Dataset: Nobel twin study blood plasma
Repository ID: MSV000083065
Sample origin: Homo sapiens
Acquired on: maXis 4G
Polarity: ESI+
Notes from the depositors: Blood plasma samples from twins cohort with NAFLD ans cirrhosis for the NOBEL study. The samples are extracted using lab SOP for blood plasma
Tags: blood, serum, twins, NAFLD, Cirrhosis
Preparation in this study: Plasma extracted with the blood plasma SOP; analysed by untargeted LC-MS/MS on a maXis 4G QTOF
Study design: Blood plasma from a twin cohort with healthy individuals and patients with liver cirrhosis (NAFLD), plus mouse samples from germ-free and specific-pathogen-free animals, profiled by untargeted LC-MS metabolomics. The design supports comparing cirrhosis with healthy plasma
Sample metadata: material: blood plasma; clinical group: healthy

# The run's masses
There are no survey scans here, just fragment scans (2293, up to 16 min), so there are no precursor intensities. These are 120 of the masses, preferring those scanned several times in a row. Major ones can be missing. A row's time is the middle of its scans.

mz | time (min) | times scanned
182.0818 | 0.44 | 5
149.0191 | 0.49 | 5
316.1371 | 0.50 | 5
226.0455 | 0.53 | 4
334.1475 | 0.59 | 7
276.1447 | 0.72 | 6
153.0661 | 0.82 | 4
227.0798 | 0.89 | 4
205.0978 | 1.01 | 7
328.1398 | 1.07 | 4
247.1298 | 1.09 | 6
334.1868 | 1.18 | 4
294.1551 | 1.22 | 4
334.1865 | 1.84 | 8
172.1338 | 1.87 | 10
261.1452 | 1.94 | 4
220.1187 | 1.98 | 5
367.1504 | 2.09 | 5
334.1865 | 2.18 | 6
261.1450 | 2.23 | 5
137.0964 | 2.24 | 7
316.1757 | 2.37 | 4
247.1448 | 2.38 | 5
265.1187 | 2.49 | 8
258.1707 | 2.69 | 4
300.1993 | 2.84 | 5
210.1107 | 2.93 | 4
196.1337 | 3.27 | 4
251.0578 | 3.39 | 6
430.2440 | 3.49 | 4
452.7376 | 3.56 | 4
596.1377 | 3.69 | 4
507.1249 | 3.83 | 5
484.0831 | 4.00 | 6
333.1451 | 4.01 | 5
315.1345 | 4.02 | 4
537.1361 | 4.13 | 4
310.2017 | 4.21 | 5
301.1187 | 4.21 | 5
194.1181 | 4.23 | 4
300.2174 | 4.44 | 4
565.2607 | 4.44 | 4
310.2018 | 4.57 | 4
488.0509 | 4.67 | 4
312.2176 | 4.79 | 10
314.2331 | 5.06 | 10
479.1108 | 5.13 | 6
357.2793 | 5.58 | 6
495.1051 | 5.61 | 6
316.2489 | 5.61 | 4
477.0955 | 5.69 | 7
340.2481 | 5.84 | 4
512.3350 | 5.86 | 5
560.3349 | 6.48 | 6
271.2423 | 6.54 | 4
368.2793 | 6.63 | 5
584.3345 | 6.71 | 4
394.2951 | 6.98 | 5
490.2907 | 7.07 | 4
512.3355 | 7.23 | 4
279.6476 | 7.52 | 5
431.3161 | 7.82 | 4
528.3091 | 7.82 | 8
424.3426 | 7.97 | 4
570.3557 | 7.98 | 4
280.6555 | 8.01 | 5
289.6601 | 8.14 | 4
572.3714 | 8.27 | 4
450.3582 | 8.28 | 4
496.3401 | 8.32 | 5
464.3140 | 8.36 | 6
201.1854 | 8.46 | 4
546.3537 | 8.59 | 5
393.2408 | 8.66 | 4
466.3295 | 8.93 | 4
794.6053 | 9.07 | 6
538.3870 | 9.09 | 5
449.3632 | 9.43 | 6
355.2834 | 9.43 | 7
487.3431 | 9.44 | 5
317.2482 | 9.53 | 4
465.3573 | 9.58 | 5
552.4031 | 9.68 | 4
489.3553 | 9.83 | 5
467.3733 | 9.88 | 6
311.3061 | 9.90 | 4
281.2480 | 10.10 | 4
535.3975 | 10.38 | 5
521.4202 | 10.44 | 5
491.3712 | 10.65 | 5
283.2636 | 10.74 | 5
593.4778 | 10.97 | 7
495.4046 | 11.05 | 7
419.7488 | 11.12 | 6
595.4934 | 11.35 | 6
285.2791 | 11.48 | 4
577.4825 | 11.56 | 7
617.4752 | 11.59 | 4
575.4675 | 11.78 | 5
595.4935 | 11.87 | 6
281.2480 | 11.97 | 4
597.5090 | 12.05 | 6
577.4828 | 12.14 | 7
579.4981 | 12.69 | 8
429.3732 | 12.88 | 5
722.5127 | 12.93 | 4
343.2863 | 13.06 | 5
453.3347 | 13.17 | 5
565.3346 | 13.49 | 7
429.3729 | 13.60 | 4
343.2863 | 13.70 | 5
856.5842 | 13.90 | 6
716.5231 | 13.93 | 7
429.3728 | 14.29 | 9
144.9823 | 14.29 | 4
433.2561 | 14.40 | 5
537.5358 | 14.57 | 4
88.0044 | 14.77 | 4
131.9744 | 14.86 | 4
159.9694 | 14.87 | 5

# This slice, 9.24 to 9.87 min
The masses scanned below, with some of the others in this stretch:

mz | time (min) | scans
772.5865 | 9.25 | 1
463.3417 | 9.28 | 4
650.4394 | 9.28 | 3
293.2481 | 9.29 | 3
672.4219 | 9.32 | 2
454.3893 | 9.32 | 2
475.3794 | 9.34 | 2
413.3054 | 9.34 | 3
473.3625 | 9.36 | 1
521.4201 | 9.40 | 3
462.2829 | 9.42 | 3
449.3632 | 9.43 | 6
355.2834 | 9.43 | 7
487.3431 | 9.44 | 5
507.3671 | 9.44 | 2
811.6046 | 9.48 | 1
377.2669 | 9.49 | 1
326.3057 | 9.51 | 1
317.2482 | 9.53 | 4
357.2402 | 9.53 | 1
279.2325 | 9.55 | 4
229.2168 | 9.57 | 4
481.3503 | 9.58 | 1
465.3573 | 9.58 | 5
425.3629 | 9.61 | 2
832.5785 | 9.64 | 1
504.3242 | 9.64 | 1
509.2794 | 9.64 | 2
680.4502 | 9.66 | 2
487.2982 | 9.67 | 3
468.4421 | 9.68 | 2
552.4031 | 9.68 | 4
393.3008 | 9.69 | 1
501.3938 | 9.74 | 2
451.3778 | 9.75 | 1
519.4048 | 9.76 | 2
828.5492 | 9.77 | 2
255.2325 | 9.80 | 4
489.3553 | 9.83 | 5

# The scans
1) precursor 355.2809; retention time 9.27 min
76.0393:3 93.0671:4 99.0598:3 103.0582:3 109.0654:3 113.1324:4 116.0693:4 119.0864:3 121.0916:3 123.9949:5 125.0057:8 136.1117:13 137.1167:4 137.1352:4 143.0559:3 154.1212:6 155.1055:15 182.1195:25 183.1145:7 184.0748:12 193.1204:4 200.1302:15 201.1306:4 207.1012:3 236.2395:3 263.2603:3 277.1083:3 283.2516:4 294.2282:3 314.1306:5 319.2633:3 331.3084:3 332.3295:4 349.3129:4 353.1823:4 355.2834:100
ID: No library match. No confident formula. Fragments with one fitting formula: 136.1117 C9H14N+, 119.0864 C9H11+, 113.1324 C8H17+, 109.0654 C7H9O+, 76.0393 C2H6NO2+.

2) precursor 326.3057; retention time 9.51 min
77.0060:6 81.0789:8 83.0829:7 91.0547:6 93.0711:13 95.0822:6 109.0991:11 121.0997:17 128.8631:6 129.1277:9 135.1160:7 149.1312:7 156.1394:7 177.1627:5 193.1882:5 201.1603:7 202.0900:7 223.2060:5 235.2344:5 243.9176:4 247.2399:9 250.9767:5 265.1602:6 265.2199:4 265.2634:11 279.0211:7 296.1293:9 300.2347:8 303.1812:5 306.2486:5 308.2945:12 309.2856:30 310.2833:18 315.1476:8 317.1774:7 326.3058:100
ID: The ion is C20H40NO2+.

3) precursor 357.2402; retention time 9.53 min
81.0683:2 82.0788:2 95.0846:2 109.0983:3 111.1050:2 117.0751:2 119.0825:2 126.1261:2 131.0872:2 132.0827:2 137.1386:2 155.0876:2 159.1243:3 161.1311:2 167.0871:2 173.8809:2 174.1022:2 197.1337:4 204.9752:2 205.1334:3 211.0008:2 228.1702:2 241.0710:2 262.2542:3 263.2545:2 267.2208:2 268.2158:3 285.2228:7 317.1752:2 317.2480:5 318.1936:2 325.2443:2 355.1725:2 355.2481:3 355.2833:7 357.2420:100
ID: Tentative composition C21H34NaO3+.

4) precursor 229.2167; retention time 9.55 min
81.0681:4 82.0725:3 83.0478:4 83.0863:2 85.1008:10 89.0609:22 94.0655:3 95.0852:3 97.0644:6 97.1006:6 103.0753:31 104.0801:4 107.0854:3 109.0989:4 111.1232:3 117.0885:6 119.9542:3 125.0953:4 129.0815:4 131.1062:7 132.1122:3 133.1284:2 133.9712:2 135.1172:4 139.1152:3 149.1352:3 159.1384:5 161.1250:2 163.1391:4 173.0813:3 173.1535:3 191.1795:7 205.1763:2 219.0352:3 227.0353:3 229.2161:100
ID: The ion is C14H29O2+. This scan alone may not settle the call.

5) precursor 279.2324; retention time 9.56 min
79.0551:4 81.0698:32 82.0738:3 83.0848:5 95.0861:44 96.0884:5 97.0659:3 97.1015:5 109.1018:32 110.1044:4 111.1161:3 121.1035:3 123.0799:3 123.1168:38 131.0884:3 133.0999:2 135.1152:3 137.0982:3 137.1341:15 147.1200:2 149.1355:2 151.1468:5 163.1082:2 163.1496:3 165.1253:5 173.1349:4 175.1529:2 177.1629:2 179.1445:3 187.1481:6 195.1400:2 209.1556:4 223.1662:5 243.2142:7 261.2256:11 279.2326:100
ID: The ion is C18H31O2+. This scan alone may not settle the call. Confidence 0.98.
Peaks: 79.0551 C6H7+; 81.0698 C6H9+; 83.0848 C6H11+; 95.0861 C7H11+; 97.0659 C6H9O+; 97.1015 C7H13+; 109.1018 C8H13+; 111.1161 C8H15+; 123.0799 C8H11O+; 123.1168 C9H15+; 279.2326 C18H31O2+ (precursor)

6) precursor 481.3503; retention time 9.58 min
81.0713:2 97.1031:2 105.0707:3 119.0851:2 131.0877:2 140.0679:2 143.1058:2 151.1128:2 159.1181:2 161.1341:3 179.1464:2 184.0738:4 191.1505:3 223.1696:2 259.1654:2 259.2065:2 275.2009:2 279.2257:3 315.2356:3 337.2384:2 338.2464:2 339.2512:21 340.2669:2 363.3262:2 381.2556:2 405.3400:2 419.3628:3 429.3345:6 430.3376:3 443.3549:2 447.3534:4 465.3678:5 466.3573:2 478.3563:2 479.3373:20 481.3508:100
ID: Tentative composition C26H50NaO6+. This scan alone may not settle the call.

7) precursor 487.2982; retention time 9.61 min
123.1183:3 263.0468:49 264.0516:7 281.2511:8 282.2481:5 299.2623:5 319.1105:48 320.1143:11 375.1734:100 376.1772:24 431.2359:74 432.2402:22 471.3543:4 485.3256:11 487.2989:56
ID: [M+H]+ of C29H43O4P; best candidate, uncertain: CC(C)(C)c1cc2c(c(C(C)(C)C)c1)OP(=O)(O)Oc1c(cc(C(C)(C)C)cc1C(C)(C)C)C2. Confidence 0.55. Class: Organic phosphoric acids and derivatives.
Peaks: 263.0468 C13H12O4P+; 319.1105 C17H20O4P+; 375.1734 C21H28O4P+; 431.2359 C25H36O4P+; 487.2989 C29H44O4P+ (precursor)
Chance of each structure for C29H43O4P [M+H]+: CC(C)(C)c1cc2c(c(C(C)(C)C)c1)OP(=O)(O)Oc1c(cc(C(C)(C)C)cc1C(C)(C)C)C2, p=0.55; COP1(=O)Oc2c(cc(C(C)(C)C)cc2C(C)(C)C)-c2cc(C(C)(C)C)cc(C(C)(C)C)c2O1, p=0.03; CC(C)(C)c1cc(C(C)(C)C)c2cc1Cc1cc(c(C(C)(C)C)cc1C(C)(C)C)OP(=O)(O)O2, p=0.03; none of these, p=0.39

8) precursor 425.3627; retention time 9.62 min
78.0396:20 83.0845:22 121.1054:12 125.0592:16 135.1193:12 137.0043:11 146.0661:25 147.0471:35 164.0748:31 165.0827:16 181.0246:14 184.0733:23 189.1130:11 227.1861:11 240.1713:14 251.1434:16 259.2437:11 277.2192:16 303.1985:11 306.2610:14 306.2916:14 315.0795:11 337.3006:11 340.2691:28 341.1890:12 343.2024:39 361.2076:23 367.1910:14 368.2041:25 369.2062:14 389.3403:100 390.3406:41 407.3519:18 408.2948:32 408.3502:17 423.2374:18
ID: Tentative composition C26H49O4+. Much of the strong signal is not assigned to this ion.

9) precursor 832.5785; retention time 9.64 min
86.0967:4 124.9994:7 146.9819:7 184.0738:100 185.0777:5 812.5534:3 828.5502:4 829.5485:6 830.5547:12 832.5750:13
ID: Tentative composition C46H82NNaO8P+. What was isolated is the M+2 isotope of that ion. Confidence 0.58.

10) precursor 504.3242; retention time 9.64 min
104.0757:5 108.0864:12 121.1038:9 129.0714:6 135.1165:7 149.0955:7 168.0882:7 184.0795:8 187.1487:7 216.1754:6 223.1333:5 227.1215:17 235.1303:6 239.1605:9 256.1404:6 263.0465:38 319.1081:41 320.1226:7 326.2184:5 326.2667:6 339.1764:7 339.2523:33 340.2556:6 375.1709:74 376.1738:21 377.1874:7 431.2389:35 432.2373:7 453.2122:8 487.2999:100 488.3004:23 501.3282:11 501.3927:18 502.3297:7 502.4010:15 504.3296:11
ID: Comes out with scan 7, and the two masses fit one molecule, C29H43O4P, as [M+H]+ there and [M+NH4]+ here. So this ion is probably C29H47NO4P+.

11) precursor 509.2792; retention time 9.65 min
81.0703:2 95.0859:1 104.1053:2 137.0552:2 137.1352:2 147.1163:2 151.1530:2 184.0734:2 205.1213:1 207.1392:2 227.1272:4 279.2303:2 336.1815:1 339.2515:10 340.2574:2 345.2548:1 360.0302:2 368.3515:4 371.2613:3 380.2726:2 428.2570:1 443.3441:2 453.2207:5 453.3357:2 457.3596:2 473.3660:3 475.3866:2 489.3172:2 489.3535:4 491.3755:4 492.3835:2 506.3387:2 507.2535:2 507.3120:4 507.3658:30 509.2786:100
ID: Appears at about the same time as scan 7, and together they fit one molecule, C29H43O4P, as [M+H]+ there and [M+Na]+ here. The ion is then C29H43NaO4P+.

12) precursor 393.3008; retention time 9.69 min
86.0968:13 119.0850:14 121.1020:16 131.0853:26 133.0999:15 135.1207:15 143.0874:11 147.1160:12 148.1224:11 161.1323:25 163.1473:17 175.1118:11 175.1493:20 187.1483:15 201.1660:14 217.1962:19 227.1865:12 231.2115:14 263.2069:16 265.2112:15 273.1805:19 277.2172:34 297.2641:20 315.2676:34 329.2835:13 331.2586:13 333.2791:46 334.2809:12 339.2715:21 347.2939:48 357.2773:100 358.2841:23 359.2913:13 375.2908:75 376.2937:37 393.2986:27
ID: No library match. No confident formula. Neutral losses: H2O to 375.2908, C2H4O2 to 333.2791. Fragments with one fitting formula: 161.1323 C12H17+, 131.0853 C10H11+, 121.1020 C9H13+, 119.0850 C9H11+, 86.0968 C5H12N+.

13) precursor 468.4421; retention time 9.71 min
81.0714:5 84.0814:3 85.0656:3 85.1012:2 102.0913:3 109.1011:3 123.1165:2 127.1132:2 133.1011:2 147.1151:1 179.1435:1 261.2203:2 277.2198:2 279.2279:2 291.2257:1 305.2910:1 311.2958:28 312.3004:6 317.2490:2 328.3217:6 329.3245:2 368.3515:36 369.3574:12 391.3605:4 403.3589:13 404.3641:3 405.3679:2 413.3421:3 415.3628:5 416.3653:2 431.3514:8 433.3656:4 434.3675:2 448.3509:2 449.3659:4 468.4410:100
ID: Tentative composition C29H58NO3+. Confidence 0.84.
Peaks: 84.0814 C5H10N+; 85.0656 C5H9O+; 85.1012 C6H13+; 102.0913 C5H12NO+; 109.1011 C8H13+; 123.1165 C9H15+; 133.1011 C10H13+; 179.1435 C12H19O+; 311.2958 C20H39O2+; 328.3217 C20H42NO2+; 368.3515 C23H46NO2+; 468.4410 C29H58NO3+ (precursor)

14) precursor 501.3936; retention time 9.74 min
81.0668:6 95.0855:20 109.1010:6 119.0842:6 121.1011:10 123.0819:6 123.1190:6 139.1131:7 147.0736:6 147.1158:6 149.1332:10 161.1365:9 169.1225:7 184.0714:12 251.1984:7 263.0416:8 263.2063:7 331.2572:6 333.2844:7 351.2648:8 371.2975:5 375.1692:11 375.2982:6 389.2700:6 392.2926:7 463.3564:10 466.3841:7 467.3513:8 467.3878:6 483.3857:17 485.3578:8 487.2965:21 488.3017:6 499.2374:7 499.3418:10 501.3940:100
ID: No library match. No confident formula. Fragments with one fitting formula: 149.1332 C11H17+, 121.1011 C9H13+, 109.1010 C8H13+, 95.0855 C7H11+.

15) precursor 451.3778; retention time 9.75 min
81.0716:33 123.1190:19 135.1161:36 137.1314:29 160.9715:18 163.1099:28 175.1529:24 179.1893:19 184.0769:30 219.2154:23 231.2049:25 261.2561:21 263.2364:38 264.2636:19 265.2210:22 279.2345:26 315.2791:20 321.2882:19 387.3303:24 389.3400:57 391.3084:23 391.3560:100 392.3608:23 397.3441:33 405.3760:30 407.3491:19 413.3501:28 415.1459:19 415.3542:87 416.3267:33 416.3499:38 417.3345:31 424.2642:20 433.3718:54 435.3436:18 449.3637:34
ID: Tentative composition C28H51O4+. This scan alone may not settle the call.

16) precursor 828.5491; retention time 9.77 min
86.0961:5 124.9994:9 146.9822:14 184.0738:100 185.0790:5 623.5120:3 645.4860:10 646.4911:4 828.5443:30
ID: Tentative composition C46H80NNaO8P+. Confidence 0.89. Class: Glycerophospholipids.
Peaks: 86.0961 C5H12N+; 146.9822 C2H5NaO4P+; 828.5443 C46H80NNaO8P+ (precursor)

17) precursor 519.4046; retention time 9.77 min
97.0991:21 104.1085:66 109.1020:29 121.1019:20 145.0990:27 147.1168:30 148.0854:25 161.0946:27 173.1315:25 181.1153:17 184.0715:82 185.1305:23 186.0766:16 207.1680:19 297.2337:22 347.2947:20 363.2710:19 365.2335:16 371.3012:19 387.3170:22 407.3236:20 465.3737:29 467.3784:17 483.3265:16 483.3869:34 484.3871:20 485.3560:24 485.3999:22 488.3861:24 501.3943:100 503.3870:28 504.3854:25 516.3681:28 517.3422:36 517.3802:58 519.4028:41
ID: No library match. No confident formula. Neutral losses: H2O to 501.3943, 3 H2O to 465.3737. Fragments with one fitting formula: 147.1168 C11H15+, 121.1019 C9H13+, 109.1020 C8H13+.

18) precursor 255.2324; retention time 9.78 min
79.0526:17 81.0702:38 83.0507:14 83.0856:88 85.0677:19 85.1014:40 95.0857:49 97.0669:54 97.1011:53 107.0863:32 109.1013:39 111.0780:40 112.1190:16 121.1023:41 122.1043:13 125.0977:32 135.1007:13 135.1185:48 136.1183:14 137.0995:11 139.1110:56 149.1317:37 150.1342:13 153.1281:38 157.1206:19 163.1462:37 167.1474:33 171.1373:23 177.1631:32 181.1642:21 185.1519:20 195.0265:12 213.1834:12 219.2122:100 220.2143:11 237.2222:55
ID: The ion is C16H31O2+.

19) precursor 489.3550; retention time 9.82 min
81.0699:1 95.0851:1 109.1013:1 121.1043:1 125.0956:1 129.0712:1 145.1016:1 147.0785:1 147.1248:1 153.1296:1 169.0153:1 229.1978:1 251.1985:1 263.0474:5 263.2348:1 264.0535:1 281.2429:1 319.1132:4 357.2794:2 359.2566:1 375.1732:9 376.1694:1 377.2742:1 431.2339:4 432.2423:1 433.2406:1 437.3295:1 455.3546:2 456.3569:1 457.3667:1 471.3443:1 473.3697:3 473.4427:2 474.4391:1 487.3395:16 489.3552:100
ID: Tentative composition C28H50NaO5+. This ion alone may not settle the call.

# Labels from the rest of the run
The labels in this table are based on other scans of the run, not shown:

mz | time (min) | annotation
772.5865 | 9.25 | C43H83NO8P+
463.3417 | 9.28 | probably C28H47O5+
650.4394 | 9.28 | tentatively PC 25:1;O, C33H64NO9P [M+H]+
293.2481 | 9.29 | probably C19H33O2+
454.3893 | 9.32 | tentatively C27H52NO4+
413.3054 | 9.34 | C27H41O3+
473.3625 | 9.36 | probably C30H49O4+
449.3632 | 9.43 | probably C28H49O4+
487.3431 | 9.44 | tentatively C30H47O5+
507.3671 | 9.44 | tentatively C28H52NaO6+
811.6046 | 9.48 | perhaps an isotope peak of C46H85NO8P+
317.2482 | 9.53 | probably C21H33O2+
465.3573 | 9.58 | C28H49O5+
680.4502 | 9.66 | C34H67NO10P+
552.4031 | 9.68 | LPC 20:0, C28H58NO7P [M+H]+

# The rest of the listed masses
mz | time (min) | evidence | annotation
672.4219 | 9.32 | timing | probably [M+Na]+ of the molecule that gives 650.4394 (tentatively PC 25:1;O)
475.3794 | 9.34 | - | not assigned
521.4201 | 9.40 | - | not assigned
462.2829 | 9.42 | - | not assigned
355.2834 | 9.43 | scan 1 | not assigned
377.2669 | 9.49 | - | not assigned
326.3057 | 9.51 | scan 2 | probably C20H40NO2+
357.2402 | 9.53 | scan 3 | tentatively C21H34NaO3+
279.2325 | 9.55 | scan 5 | probably C18H31O2+
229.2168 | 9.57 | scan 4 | probably C14H29O2+
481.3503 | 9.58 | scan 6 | tentatively C26H50NaO6+
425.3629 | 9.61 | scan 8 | tentatively C26H49O4+ (the spectrum may be mixed)
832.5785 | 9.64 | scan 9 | perhaps an isotope peak of C46H82NNaO8P+
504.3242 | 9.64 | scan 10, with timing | probably [M+NH4]+ of the molecule that gives 487.2982 (C29H43O4P), usually a lab contaminant
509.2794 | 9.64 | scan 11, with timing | probably [M+Na]+ of the molecule that gives 487.2982 (C29H43O4P), usually a lab contaminant
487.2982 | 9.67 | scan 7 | tentatively CC(C)(C)c1cc2c(c(C(C)(C)C)c1)OP(=O)(O)Oc1c(cc(C(C)(C)C)cc1C(C)(C)C)C2, C29H43O4P [M+H]+, usually a lab contaminant
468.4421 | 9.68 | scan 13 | tentatively C29H58NO3+
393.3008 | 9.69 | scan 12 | not assigned
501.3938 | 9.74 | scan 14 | not assigned
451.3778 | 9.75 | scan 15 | tentatively C28H51O4+
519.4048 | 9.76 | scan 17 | not assigned
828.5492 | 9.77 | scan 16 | tentatively C46H80NNaO8P+
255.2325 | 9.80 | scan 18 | probably C16H31O2+
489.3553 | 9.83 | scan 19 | tentatively C28H50NaO5+

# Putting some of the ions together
- At 9.28 min, 2 masses probably come from one molecule, tentatively PC 25:1;O (C33H64NO9P): 650.4394 [M+H]+ and 672.4219 [M+Na]+.
- At 9.67 min, 3 masses probably come from one molecule, tentatively CC(C)(C)c1cc2c(c(C(C)(C)C)c1)OP(=O)(O)Oc1c(cc(C(C)(C)C)cc1C(C)(C)C)C2 (C29H43O4P), usually a lab contaminant: 487.2982 [M+H]+, 509.2794 [M+Na]+ and 504.3242 [M+NH4]+.